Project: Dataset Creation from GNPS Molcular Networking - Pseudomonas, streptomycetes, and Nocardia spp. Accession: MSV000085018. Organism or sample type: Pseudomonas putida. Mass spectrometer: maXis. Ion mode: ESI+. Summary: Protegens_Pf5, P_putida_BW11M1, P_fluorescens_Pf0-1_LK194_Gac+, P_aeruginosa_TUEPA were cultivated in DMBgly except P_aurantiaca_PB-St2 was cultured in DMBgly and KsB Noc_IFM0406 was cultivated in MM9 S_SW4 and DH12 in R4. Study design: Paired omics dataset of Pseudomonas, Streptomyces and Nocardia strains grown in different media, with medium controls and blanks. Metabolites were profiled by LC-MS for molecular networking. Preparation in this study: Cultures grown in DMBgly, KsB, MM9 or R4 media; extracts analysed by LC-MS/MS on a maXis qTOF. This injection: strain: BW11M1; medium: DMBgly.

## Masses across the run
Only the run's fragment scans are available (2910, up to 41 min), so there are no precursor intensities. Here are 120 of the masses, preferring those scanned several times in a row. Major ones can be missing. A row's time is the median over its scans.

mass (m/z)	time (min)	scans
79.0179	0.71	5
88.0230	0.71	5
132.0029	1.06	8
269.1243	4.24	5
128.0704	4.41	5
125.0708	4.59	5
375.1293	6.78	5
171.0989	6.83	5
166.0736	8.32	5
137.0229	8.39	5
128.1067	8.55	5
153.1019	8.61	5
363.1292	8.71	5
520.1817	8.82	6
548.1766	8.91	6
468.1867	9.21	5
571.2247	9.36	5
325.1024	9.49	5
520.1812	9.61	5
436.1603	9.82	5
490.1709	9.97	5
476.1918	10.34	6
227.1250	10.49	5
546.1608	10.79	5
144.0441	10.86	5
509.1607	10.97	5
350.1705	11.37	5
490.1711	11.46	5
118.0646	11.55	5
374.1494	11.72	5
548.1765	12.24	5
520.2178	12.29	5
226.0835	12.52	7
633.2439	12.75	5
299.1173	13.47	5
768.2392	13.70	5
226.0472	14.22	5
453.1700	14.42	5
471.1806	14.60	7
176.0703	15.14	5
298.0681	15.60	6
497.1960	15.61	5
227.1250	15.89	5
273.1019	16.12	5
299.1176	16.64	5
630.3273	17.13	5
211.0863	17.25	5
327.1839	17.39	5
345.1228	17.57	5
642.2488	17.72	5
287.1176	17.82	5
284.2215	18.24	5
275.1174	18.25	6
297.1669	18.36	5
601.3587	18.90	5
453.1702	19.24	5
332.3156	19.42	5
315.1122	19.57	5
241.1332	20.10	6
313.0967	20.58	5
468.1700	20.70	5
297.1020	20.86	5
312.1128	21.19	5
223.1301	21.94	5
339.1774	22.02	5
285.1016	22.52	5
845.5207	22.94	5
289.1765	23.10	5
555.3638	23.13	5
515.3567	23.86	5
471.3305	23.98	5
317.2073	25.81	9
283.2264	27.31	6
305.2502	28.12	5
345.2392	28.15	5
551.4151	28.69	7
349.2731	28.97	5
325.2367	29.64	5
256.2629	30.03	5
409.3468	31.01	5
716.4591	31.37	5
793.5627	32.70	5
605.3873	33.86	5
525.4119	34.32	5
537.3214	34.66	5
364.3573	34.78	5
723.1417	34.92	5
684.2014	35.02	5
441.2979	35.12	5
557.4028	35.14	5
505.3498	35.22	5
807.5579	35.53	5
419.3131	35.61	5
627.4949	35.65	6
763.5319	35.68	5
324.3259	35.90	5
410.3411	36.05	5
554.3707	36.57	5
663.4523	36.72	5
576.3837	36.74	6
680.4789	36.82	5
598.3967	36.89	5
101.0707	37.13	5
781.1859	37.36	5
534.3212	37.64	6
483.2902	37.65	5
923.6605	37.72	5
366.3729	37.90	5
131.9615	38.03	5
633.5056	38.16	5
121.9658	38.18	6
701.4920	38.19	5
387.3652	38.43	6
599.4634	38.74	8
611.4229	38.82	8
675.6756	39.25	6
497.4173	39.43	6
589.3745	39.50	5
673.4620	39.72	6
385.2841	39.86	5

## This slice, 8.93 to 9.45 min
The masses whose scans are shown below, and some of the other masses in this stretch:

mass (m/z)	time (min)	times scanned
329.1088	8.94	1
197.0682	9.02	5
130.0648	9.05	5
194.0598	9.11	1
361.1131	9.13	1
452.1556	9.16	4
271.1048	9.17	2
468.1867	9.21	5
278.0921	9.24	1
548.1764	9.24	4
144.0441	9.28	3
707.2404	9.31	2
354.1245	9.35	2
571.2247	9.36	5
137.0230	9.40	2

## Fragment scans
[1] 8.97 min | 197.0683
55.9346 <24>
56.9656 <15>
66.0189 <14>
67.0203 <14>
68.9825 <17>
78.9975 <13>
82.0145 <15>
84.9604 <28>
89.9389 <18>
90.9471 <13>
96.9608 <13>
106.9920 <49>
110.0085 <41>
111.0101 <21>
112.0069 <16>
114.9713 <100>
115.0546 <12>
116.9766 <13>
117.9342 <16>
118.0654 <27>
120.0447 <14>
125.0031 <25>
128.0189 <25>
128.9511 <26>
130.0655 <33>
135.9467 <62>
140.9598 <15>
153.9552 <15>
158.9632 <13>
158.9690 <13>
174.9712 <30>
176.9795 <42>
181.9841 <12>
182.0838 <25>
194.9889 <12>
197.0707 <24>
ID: Low-mass fragments fit 130.0655 C9H8N+, 118.0654 C8H8N+, 115.0546 C9H7+.

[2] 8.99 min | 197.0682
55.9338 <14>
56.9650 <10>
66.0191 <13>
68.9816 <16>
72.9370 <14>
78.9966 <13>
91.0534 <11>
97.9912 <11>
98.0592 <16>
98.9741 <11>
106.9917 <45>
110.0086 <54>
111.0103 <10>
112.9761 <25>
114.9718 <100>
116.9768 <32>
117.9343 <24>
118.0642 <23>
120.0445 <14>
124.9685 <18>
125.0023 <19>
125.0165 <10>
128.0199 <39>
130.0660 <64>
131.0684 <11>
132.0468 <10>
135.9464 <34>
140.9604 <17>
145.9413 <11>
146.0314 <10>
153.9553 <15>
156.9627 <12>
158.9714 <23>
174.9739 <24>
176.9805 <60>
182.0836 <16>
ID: Low-mass fragments fit 130.0660 C9H8N+.

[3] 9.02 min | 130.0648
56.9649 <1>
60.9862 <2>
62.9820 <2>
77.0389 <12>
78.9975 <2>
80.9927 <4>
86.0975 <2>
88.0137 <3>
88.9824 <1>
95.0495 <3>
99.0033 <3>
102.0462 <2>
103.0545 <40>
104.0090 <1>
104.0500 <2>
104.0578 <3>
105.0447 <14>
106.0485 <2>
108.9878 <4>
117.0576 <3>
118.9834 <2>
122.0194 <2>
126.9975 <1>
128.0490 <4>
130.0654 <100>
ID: Fragment formulas: 104.0500 C7H6N+, 103.0545 C8H7+, 77.0389 C6H5+. The ion is C9H8N+.

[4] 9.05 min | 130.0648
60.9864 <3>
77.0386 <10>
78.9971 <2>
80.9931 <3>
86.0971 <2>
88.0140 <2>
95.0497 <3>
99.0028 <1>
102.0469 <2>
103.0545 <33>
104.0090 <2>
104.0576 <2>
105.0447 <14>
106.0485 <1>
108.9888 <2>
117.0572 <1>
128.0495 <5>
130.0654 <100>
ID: Assigned product ions: 103.0545 C8H7+, 77.0386 C6H5+. The ion is C9H8N+.

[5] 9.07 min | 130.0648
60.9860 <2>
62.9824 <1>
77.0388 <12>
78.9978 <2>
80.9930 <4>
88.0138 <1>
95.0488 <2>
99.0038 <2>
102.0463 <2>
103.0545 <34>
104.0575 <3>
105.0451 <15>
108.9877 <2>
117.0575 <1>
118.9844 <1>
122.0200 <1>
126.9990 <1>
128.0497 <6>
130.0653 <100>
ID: The ion is C9H8N+.

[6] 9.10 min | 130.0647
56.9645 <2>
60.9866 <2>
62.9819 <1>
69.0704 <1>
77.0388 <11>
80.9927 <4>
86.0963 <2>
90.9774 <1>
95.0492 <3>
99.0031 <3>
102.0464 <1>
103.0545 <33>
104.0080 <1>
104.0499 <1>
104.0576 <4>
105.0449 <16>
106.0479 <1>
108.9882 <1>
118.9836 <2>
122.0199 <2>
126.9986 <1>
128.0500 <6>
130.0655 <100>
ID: The ion is C9H8N+.

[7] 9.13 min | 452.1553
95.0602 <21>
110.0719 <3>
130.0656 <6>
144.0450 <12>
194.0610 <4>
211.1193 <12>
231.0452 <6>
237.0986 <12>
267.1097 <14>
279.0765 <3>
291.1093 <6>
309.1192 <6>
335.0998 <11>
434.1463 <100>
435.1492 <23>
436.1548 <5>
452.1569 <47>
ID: Ranked ion formulas (unconfirmed): C22H22N5O6+, score 0.80. Top candidate: [M+H]+ of C22H21N5O6. Mass differences fit H2O to 434.1463. Low-mass fragments fit 130.0656 C9H8N+, 95.0602 C5H7N2+.

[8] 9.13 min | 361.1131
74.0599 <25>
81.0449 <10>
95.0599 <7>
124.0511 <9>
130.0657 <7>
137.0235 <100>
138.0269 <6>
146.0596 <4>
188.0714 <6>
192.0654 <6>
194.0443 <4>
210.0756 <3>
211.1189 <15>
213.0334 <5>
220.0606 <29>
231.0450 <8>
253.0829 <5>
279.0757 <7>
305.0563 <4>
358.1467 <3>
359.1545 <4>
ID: Tentative composition C16H17N4O6+.

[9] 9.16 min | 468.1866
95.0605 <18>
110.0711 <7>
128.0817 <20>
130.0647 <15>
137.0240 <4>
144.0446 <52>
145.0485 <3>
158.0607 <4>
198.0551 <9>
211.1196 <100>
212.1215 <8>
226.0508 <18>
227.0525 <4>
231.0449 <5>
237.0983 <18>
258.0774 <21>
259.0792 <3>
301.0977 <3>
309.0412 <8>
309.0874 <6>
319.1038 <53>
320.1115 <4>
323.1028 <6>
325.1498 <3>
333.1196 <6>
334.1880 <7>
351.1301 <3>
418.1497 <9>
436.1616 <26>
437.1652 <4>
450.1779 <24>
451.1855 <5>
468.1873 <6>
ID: Ion C23H26N5O6+, likely [M+H]+ of C23H25N5O6; structure open. Class: Carboxylic acids and derivatives.

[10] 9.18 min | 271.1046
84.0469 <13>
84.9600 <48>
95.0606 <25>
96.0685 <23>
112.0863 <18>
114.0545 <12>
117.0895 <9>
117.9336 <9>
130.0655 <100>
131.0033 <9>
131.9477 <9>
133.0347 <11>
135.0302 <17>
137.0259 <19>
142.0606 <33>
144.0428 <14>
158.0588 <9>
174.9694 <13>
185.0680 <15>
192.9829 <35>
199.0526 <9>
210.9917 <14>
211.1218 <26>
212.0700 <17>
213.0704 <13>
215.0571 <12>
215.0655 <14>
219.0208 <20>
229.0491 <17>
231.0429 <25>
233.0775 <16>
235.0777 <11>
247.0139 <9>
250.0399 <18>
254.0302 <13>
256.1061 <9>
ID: Low-mass fragments fit 135.0302 C5H3N4O+, 130.0655 C9H8N+, 95.0606 C5H7N2+.

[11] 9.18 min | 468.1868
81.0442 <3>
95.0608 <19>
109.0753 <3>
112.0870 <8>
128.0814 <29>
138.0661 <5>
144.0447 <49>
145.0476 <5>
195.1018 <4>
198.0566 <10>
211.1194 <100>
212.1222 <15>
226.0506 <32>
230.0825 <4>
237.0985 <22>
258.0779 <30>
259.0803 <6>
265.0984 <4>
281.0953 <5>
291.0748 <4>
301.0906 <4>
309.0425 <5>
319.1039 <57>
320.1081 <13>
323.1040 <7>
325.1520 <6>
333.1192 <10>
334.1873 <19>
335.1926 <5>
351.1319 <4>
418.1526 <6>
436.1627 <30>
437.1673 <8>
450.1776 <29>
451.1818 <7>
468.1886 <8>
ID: Ion C23H26N5O6+, likely [M+H]+ of C23H25N5O6; structure open.

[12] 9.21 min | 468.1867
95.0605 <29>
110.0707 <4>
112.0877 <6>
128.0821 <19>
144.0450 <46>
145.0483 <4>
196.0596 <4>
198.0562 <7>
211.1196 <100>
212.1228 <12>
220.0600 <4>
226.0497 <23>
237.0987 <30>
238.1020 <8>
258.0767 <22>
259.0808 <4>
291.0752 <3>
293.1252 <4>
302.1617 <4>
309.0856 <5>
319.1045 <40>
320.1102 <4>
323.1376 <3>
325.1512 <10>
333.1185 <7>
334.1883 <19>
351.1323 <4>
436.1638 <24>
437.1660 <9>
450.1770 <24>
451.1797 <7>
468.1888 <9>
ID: Fragment formulas: 450.1770 C23H24N5O5+, 319.1045 C14H15N4O5+, 237.0987 C10H13N4O3+, 211.1196 C9H15N4O2+, 144.0450 C9H6NO+, 95.0605 C5H7N2+. Ion C23H26N5O6+, likely [M+H]+ of C23H25N5O6; structure open. Class: Carboxylic acids and derivatives.

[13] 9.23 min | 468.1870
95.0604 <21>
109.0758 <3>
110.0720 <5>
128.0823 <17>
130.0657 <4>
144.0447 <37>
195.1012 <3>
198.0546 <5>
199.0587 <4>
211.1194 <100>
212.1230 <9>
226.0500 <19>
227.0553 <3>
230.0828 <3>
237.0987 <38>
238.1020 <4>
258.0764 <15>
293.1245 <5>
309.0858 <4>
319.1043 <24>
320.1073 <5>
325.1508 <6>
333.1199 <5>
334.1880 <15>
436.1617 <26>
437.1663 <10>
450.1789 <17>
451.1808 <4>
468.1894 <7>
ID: Fragments: 436.1617 C22H22N5O5+, 319.1043 C14H15N4O5+, 237.0987 C10H13N4O3+, 211.1194 C9H15N4O2+, 144.0447 C9H6NO+, 95.0604 C5H7N2+. Ion C23H26N5O6+, likely [M+H]+ of C23H25N5O6; structure open. Class: Carboxylic acids and derivatives.

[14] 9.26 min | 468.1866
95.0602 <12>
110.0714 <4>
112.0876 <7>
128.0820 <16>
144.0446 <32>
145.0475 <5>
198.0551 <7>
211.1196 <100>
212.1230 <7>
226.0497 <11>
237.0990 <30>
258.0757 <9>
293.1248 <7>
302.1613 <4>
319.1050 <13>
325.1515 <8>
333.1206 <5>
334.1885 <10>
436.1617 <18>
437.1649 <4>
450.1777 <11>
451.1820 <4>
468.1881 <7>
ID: Peaks explained: 211.1196 C9H15N4O2+, 144.0446 C9H6NO+. Ion C23H26N5O6+, likely [M+H]+ of C23H25N5O6; structure open. Class: Carboxylic acids and derivatives.

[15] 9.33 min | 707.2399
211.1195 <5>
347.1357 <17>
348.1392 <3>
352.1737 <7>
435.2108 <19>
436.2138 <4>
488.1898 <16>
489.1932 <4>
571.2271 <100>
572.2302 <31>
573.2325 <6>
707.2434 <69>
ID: Ranked ion formulas (unconfirmed): C32H43N4O10S2+, score 0.11.

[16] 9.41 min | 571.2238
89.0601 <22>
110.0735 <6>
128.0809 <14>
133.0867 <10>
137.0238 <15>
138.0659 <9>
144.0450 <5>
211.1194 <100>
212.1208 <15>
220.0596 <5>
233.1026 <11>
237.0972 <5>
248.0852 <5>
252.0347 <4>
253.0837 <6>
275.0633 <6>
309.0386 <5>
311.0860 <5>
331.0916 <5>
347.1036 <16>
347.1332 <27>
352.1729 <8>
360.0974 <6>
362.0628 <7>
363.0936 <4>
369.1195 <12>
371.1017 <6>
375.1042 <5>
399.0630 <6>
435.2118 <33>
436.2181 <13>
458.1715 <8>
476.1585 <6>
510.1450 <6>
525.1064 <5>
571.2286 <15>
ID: Low-mass fragments fit 138.0659 C6H8N3O+, 133.0867 C6H13O3+, 89.0601 C4H9O2+.

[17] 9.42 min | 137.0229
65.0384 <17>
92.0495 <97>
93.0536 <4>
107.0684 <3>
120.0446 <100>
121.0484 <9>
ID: Tentative composition C7H5O3+. Much of the strong signal is not assigned to this ion.

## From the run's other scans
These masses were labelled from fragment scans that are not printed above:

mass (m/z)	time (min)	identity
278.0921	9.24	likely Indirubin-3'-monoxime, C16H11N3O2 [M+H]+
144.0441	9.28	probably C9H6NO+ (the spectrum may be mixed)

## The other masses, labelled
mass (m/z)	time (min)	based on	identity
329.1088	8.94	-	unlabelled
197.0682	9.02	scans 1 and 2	unlabelled
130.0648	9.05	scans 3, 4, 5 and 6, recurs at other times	C9H8N+ (perhaps background, or a peak's tail)
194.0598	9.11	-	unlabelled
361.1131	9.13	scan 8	tentatively C16H17N4O6+
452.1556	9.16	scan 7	unlabelled
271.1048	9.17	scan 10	unlabelled
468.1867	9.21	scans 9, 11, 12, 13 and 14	probably C23H25N5O6 [M+H]+
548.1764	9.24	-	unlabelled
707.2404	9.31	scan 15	unlabelled
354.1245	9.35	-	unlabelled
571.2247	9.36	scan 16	unlabelled
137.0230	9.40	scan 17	tentatively C7H5O3+ (the spectrum may be mixed)